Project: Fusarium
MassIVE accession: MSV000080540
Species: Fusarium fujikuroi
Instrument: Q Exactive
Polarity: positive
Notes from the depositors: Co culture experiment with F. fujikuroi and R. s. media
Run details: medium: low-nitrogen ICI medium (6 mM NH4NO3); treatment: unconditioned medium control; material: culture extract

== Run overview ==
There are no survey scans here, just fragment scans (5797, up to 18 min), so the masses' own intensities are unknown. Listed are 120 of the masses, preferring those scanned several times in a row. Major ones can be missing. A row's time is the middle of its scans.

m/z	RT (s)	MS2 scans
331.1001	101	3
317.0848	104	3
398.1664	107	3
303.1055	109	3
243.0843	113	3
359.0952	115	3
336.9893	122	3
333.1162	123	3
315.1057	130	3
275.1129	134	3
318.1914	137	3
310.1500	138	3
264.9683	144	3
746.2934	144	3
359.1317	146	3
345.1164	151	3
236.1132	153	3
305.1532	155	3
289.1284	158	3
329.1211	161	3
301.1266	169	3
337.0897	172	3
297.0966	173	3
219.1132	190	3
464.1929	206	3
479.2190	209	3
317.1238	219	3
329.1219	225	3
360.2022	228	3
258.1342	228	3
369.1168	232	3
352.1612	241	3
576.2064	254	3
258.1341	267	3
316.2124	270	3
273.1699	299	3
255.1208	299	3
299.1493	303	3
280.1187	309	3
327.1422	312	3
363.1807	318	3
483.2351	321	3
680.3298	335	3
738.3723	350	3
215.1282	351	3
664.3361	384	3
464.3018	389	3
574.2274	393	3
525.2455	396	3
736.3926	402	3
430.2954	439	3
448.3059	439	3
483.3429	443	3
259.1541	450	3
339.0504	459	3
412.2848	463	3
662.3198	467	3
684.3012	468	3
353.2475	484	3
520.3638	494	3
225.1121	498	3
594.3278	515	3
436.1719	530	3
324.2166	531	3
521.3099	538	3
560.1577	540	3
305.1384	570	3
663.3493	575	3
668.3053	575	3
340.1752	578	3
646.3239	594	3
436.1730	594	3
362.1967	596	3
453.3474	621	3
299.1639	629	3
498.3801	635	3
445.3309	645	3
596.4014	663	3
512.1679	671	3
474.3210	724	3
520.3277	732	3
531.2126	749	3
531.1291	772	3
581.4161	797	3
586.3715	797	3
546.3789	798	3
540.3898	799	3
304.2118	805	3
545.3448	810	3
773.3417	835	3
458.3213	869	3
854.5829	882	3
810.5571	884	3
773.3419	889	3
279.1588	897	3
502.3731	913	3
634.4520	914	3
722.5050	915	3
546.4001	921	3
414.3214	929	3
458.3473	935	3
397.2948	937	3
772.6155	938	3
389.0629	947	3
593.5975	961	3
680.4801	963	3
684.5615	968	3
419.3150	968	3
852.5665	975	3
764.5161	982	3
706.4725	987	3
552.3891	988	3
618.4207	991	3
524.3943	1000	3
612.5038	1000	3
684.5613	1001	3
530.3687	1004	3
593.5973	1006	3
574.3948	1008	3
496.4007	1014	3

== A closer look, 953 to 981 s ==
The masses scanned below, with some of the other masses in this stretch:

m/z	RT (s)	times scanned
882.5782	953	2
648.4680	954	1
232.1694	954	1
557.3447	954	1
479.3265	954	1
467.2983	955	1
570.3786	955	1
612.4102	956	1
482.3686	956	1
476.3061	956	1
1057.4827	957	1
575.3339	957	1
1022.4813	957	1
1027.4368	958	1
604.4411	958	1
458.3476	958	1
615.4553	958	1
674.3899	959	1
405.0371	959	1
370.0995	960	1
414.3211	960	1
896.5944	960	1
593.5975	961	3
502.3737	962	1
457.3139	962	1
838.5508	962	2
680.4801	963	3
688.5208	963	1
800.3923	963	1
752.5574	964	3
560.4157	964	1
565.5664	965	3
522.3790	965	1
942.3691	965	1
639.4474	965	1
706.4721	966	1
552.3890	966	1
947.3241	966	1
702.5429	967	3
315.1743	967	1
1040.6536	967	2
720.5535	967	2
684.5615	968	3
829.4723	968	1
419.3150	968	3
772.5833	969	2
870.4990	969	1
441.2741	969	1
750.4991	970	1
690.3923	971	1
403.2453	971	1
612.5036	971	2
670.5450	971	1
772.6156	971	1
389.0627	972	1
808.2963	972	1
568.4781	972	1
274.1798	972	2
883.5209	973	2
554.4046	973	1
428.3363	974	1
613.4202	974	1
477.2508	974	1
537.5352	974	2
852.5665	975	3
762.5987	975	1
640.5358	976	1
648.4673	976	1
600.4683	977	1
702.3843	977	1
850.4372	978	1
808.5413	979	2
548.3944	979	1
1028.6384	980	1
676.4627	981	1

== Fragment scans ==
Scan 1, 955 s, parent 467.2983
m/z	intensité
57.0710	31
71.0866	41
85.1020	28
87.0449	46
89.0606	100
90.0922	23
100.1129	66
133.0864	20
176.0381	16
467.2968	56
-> Ion C24H44NaO7+, likely [M+Na]+ of C24H44O7; structure open. Another ion of the same compound would help confirm this.
Fragment ions: 467.2968 C24H44NaO7+ (precursor) | 87.0449 C4H7O2+ | 85.1020 C6H13+ | 71.0866 C5H11+ | 57.0710 C4H9+

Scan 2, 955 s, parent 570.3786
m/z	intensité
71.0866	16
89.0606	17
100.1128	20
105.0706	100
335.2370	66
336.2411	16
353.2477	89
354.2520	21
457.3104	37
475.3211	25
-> Ion C34H52NO6+, likely [M+NH4]+ of C34H48O6; structure open.
Fragment ions: 475.3211 C32H43O3+ | 457.3104 C32H41O2+ | 353.2477 C24H33O2+ | 335.2370 C24H31O+ | 105.0706 C8H9+ | 71.0866 C5H11+

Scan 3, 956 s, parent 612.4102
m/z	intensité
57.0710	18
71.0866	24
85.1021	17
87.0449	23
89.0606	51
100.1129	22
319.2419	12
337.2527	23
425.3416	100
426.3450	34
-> Low-mass fragments fit 100.1129 C6H14N+, 89.0606 C4H9O2+, 87.0449 C4H7O2+, 85.1021 C6H13+, 71.0866 C5H11+, 57.0710 C4H9+. Formula: undetermined. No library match.

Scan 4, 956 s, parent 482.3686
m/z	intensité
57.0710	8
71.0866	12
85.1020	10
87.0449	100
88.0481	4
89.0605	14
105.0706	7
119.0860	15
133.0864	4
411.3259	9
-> [M+NH4]+ of C24H48O8; a weak lead is CCCCCCCCCCOCCOCCOCCOCCOCCOCCOC(C)=O or something close to it.
Possible structures for C24H48O8 [M+NH4]+ (probability): CCCCCCCCCCOCCOCCOCCOCCOCCOCCOC(C)=O, p=0.29 | something else, p=0.71
Fragment ions: 133.0864 C6H13O3+ | 119.0860 C9H11+ | 105.0706 C8H9+ | 89.0605 C4H9O2+ | 87.0449 C4H7O2+ | 85.1020 C6H13+ | 71.0866 C5H11+ | 57.0710 C4H9+

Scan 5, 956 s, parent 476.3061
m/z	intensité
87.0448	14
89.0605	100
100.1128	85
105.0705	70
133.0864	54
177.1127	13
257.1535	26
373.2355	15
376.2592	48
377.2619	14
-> Composition C20H46NO11+; not identified further.
Fragment ions: 257.1535 C17H21O2+ | 177.1127 C8H17O4+ | 133.0864 C6H13O3+ | 105.0705 C8H9+ | 89.0605 C4H9O2+ | 87.0448 C4H7O2+

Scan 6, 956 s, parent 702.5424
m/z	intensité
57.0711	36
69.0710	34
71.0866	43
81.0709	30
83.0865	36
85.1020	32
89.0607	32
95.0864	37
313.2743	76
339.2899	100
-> Composition C39H77NO7P+; not identified further. Class: Glycerophospholipids.
Fragment ions: 339.2899 C21H39O3+ | 313.2743 C19H37O3+ | 95.0864 C7H11+ | 85.1020 C6H13+ | 83.0865 C6H11+ | 81.0709 C6H9+ | 71.0866 C5H11+ | 69.0710 C5H9+ | 57.0711 C4H9+

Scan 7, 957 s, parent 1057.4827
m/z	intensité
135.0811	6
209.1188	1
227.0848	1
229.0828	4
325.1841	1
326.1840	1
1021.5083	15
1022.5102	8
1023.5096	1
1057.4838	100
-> Precursor loses HCl to 1021.5083. Low-mass fragments fit 135.0811 C9H11O+. Formula: undetermined. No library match.

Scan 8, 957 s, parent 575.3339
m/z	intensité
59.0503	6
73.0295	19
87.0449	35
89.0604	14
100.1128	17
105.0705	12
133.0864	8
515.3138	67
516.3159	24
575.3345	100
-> Appears at about the same time as scan 2, and together they fit one molecule, C34H48O6, as [M+NH4]+ there and [M+Na]+ here. So this ion is probably C34H48NaO6+.
Fragment ions: 575.3345 C34H48NaO6+ (precursor) | 515.3138 C32H44NaO4+ loss of C2H4O2 | 105.0705 C8H9+ | 87.0449 C4H7O2+ | 73.0295 C3H5O2+ | 59.0503 C3H7O+

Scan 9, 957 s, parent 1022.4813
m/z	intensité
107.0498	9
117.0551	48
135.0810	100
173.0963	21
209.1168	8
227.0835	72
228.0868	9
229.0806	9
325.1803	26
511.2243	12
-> Low-mass fragments fit 117.0551 C5H9O3+, 107.0498 C7H7O+. Formula: undetermined. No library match.

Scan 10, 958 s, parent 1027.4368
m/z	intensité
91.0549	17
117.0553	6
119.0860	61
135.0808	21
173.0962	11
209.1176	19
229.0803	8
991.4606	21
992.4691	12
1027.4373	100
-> Precursor loses HCl to 991.4606. Low-mass fragments fit 119.0860 C9H11+, 117.0553 C5H9O3+, 91.0549 C7H7+. Formula: undetermined. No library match.

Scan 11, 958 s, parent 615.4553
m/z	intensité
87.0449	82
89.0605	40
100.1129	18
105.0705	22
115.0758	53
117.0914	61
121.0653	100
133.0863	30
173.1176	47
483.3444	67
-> Low-mass fragments fit 105.0705 C8H9+, 100.1129 C6H14N+, 89.0605 C4H9O2+, 87.0449 C4H7O2+. Formula: undetermined. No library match.

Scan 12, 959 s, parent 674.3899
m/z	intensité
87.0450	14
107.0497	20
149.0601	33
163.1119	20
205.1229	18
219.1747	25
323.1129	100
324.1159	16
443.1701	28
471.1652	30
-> Ion C37H56NO10+, likely [M+NH4]+ of C37H52O10; structure open.
Fragment ions: 443.1701 C24H27O8+ | 323.1129 C16H19O7+ | 219.1747 C15H23O+ | 205.1229 C13H17O2+ | 163.1119 C11H15O+ | 149.0601 C9H9O2+ | 107.0497 C7H7O+ | 87.0450 C4H7O2+

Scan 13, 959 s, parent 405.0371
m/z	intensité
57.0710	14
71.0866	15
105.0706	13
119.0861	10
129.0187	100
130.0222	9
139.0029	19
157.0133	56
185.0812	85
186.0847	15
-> Low-mass fragments fit 119.0861 C9H11+, 105.0706 C8H9+, 71.0866 C5H11+, 57.0710 C4H9+. Formula: undetermined. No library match.

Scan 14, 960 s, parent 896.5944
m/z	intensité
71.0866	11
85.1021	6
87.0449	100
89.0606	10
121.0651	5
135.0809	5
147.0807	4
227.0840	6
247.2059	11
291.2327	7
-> Ion C45H86NO16+, likely [M+NH4]+ of C45H82O16; structure open.
Possible structures for C45H82O16 [M+NH4]+ (probability): CCCCCCCCCc1ccc(OCCOCCOCCOCCOCCOCCOCCOCCOCCOCCOCCOCCOCCOCCOC(C)=O)cc1 (in silico), p=0.22 | something else, p=0.78
Fragment ions: 291.2327 C19H31O2+ | 247.2059 C17H27O+ | 147.0807 C10H11O+ | 135.0809 C9H11O+ | 121.0651 C8H9O+ | 89.0606 C4H9O2+ | 87.0449 C4H7O2+ | 85.1021 C6H13+ | 71.0866 C5H11+

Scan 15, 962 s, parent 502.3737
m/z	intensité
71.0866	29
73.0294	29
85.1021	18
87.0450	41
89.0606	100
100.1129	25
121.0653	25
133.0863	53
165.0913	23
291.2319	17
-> Composition C27H52NO7+; not identified further.
Fragment ions: 165.0913 C10H13O2+ | 121.0653 C8H9O+ | 87.0450 C4H7O2+ | 85.1021 C6H13+ | 73.0294 C3H5O2+ | 71.0866 C5H11+

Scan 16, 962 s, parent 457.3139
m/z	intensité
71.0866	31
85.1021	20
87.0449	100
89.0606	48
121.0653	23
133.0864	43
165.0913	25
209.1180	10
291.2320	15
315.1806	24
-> Low-mass fragments fit 89.0606 C4H9O2+, 87.0449 C4H7O2+, 85.1021 C6H13+, 71.0866 C5H11+. Ranked ion formulas (unconfirmed): C25H45O7+, score 0.27. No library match.

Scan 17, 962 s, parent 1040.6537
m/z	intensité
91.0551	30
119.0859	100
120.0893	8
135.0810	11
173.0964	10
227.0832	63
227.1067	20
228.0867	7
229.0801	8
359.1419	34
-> Low-mass fragments fit 119.0859 C9H11+, 91.0551 C7H7+. Formula: undetermined. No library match.

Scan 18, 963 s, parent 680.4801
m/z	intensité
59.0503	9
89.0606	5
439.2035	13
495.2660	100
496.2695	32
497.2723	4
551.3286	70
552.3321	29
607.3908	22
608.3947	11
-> Likely Tris(2,4-di-tert-butylphenyl)phosphate, CC(C)(C)c1ccc(OP(=O)(Oc2ccc(C(C)(C)C)cc2C(C)(C)C)Oc2ccc(C(C)(C)C)cc2C(C)(C)C)c(C(C)(C)C)c1 (C42H63O4P, [M+NH4]+).
Possible structures for C42H63O4P [M+NH4]+ (probability): Tris(2,4-di-tert-butylphenyl)phosphate, CC(C)(C)c1ccc(OP(=O)(Oc2ccc(C(C)(C)C)cc2C(C)(C)C)Oc2ccc(C(C)(C)C)cc2C(C)(C)C)c(C(C)(C)C)c1, p=0.78 | something else, p=0.22
Fragment ions: 607.3908 C38H56O4P+ loss of C4H11N | 551.3286 C34H48O4P+ | 495.2660 C30H40O4P+ | 439.2035 C26H32O4P+ | 59.0503 C3H7O+

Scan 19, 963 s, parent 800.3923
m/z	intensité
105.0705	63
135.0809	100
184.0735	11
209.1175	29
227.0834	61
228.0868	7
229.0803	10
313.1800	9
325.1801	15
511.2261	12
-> Low-mass fragments fit 105.0705 C8H9+. Formula: undetermined. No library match.

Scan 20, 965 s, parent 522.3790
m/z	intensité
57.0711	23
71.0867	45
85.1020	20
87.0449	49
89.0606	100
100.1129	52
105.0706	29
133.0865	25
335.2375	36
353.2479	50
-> Tentative composition C30H52NO6+.
Fragment ions: 105.0706 C8H9+ | 100.1129 C6H14N+ | 87.0449 C4H7O2+ | 85.1020 C6H13+ | 71.0867 C5H11+

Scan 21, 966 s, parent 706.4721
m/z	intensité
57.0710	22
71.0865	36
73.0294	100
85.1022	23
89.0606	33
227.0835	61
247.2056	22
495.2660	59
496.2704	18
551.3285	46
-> Composition C36H68NO12+; not identified further. A better scan would help confirm this.
Fragment ions: 247.2056 C17H27O+ | 89.0606 C4H9O2+ | 85.1022 C6H13+ | 73.0294 C3H5O2+ | 71.0865 C5H11+ | 57.0710 C4H9+

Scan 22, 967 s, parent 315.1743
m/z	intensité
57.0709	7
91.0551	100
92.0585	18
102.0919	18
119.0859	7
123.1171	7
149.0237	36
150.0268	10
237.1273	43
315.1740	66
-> Precursor loses C6H6 to 237.1273. Low-mass fragments fit 123.1171 C9H15+, 119.0859 C9H11+, 102.0919 C5H12NO+, 91.0551 C7H7+, 57.0709 C4H9+. Formula: undetermined. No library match.

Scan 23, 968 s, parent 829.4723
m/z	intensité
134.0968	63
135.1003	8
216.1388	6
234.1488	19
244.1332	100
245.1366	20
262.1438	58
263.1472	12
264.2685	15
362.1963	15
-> Low-mass fragments fit 134.0968 C9H12N+. Formula: undetermined. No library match.

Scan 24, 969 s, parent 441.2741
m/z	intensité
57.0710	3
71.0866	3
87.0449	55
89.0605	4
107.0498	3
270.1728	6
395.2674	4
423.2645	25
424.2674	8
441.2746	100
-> Ion C26H37N2O4+; neutral C26H36N2O4, RDBE 10; structure open.
Fragment ions: 441.2746 C26H37N2O4+ (precursor) | 423.2645 C26H35N2O3+ loss of H2O | 270.1728 C17H22N2O+• | 107.0498 C7H7O+ | 87.0449 C4H7O2+ | 71.0866 C5H11+ | 57.0710 C4H9+

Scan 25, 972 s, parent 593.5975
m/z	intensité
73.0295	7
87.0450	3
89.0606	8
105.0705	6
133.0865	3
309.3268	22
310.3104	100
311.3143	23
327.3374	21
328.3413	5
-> Likely CCCCCCCCCCCCCCCCCC(=O)NCCNC(=O)CCCCCCCCCCCCCCCCC or a close isomer (C38H76N2O2, [M+H]+).
Fragment ions: 327.3374 C20H43N2O+ | 310.3104 C20H40NO+ | 309.3268 C20H41N2+ | 105.0705 C8H9+ | 73.0295 C3H5O2+

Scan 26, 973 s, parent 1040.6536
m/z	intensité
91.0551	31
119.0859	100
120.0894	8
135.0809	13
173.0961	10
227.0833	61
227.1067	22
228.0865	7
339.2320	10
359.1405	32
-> Low-mass fragments fit 119.0859 C9H11+, 91.0551 C7H7+. Formula: undetermined. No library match.

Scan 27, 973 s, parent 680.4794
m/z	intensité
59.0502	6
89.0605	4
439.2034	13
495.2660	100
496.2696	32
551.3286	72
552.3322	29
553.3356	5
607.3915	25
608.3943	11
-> Likely Tris(2,4-di-tert-butylphenyl)phosphate, CC(C)(C)c1ccc(OP(=O)(Oc2ccc(C(C)(C)C)cc2C(C)(C)C)Oc2ccc(C(C)(C)C)cc2C(C)(C)C)c(C(C)(C)C)c1 (C42H63O4P, [M+NH4]+).
Possible structures for C42H63O4P [M+NH4]+ (probability): Tris(2,4-di-tert-butylphenyl)phosphate, CC(C)(C)c1ccc(OP(=O)(Oc2ccc(C(C)(C)C)cc2C(C)(C)C)Oc2ccc(C(C)(C)C)cc2C(C)(C)C)c(C(C)(C)C)c1, p=0.78 | something else, p=0.22
Fragment ions: 607.3915 C38H56O4P+ loss of C4H11N | 551.3286 C34H48O4P+ | 495.2660 C30H40O4P+ | 439.2034 C26H32O4P+ | 59.0502 C3H7O+

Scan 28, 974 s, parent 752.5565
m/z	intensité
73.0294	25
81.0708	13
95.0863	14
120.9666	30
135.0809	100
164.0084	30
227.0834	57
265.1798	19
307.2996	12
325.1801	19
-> Tentatively the lipid PE O-36:2 (C41H80NO7P, [M+Na]+). A better scan would help confirm this.
Fragment ions: 164.0084 C2H8NNaO4P+ | 135.0809 C9H11O+ | 95.0863 C7H11+ | 81.0708 C6H9+ | 73.0294 C3H5O2+

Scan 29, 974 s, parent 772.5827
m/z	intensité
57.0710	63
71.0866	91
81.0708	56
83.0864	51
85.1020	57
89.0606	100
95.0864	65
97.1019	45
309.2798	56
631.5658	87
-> Composition C43H83NO8P+; not identified further.
Fragment ions: 631.5658 C41H75O4+ | 309.2798 C20H37O2+ | 97.1019 C7H13+ | 95.0864 C7H11+ | 85.1020 C6H13+ | 83.0864 C6H11+ | 81.0708 C6H9+ | 71.0866 C5H11+ | 57.0710 C4H9+

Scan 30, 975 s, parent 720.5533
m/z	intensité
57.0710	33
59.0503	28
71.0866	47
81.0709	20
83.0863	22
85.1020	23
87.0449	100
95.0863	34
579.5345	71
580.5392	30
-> Composition C39H79NO8P+; not identified further. Class: Glycerophospholipids.
Fragment ions: 579.5345 C37H71O4+ | 95.0863 C7H11+ | 87.0449 C4H7O2+ | 85.1020 C6H13+ | 83.0863 C6H11+ | 81.0709 C6H9+ | 71.0866 C5H11+ | 59.0503 C3H7O+ | 57.0710 C4H9+

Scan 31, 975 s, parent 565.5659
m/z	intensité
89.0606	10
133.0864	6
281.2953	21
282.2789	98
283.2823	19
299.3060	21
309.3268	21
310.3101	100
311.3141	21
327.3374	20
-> Likely N-[2-(hexadecanoylamino)ethyl]octadecanamide, CCCCCCCCCCCCCCCCCC(=O)NCCNC(=O)CCCCCCCCCCCCCCC or a close isomer (C36H72N2O2, [M+H]+).
Fragment ions: 327.3374 C20H43N2O+ | 310.3101 C20H40NO+ | 309.3268 C20H41N2+ | 299.3060 C18H39N2O+ | 282.2789 C18H36NO+ | 281.2953 C18H37N2+

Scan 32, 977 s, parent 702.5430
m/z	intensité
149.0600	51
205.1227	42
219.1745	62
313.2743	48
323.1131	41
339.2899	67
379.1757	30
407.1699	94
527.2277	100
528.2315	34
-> Tentative composition C39H77NO7P+.
Fragment ions: 339.2899 C21H39O3+ | 313.2743 C19H37O3+ | 219.1745 C15H23O+ | 205.1227 C13H17O2+ | 149.0600 C9H9O2+

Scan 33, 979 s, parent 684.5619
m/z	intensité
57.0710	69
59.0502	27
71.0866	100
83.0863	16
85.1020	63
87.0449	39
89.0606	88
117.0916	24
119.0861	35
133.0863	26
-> Ion C36H78NO10+, likely [M+NH4]+ of C36H74O10; structure open.
Possible structures for C36H74O10 [M+NH4]+ (probability): CCCCCCCCCCCCOCC(C)OCC(C)OCC(C)OCC(C)OCC(C)OCC(C)OCCOCCOCCO, p=0.23 | CCCCCCCCCCCCCCCCCCOCCOCCOCCOCCOCCOCCOCCOCCOCCO, p=0.06 | CCCCCCCCCCCCCCOCC(C)OCC(C)OCC(C)OCC(C)OCCOCCOCCOCCOCCO, p=0.04 | something else, p=0.67
Fragment ions: 119.0861 C9H11+ | 117.0916 C6H13O2+ | 87.0449 C4H7O2+ | 85.1020 C6H13+ | 83.0863 C6H11+ | 71.0866 C5H11+ | 59.0502 C3H7O+ | 57.0710 C4H9+

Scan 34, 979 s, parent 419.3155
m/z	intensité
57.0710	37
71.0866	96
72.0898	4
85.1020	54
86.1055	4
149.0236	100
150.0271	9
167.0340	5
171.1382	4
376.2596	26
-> The ion is best explained as C26H43O4+.
Fragment ions: 171.1382 C10H19O2+ | 167.0340 C8H7O4+ | 149.0236 C8H5O3+ | 85.1020 C6H13+ | 71.0866 C5H11+ | 57.0710 C4H9+

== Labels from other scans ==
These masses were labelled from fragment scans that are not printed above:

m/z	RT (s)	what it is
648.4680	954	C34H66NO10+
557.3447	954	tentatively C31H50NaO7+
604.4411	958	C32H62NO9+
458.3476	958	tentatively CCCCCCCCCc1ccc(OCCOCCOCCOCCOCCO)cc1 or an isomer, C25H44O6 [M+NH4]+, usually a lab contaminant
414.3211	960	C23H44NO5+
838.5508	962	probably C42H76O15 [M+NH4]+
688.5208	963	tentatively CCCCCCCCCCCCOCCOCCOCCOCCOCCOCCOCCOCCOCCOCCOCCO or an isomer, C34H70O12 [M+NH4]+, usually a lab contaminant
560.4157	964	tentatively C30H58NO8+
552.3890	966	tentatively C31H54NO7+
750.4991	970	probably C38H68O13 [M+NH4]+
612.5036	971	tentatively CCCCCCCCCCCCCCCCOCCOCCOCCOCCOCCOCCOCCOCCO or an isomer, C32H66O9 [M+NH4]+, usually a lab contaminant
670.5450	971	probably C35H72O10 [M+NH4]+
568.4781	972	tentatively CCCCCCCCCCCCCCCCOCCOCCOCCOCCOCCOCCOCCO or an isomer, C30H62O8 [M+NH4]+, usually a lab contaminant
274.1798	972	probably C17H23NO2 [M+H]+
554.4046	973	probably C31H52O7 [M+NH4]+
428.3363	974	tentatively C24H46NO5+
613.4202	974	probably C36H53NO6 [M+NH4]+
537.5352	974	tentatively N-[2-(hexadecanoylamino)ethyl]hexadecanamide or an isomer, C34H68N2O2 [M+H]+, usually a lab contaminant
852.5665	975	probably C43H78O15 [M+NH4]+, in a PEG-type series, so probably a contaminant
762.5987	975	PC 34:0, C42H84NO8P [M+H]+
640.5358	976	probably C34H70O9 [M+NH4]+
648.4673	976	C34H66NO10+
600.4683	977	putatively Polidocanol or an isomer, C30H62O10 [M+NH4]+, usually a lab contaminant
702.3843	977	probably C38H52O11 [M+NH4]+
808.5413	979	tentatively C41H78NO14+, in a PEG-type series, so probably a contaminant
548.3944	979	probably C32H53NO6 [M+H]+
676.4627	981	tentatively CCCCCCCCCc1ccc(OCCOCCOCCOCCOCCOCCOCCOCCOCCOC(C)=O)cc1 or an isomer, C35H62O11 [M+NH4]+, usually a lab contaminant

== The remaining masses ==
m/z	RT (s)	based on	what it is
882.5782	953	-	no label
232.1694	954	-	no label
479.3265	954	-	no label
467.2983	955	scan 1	probably C24H44O7 [M+Na]+
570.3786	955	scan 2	probably C34H48O6 [M+NH4]+
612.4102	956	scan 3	no label
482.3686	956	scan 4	tentatively CCCCCCCCCCOCCOCCOCCOCCOCCOCCOC(C)=O or an isomer, C24H48O8 [M+NH4]+, usually a lab contaminant
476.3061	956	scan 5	C20H46NO11+
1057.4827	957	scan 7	no label
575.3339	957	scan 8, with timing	probably [M+Na]+ of the molecule that gives 570.3786 (C34H48O6)
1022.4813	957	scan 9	no label
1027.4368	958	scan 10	no label
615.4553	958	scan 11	no label
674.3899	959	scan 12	probably C37H52O10 [M+NH4]+
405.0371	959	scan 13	no label
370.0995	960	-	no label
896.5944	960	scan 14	probably C45H82O16 [M+NH4]+
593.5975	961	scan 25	likely CCCCCCCCCCCCCCCCCC(=O)NCCNC(=O)CCCCCCCCCCCCCCCCC or an isomer, C38H76N2O2 [M+H]+, usually a lab contaminant
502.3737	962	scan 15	C27H52NO7+
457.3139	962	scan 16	no label
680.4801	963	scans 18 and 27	likely Tris(2,4-di-tert-butylphenyl)phosphate, C42H63O4P [M+NH4]+, usually a lab contaminant
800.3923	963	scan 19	no label
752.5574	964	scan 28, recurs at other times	tentatively PE O-36:2, C41H80NO7P [M+Na]+ (perhaps background, or a peak's tail)
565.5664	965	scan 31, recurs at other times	likely N-[2-(hexadecanoylamino)ethyl]octadecanamide or an isomer, C36H72N2O2 [M+H]+, usually a lab contaminant (perhaps background, or a peak's tail)
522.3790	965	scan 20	tentatively C30H52NO6+
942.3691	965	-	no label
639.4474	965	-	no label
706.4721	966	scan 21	probably C36H68NO12+
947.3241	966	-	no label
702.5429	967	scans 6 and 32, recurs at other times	C39H77NO7P+ (perhaps background, or a peak's tail)
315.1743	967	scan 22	no label
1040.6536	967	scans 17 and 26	no label
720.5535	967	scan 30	C39H79NO8P+
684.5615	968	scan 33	probably C36H74O10 [M+NH4]+
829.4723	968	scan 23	no label
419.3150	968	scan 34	C26H43O4+
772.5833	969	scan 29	C43H83NO8P+
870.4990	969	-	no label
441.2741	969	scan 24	C26H37N2O4+
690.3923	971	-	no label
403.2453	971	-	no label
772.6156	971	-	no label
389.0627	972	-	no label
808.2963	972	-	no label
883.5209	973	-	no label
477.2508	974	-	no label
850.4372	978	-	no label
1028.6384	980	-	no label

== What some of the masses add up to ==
- At 955 s, 2 masses probably come from one molecule, C34H48O6: 570.3786 [M+NH4]+ and 575.3339 [M+Na]+.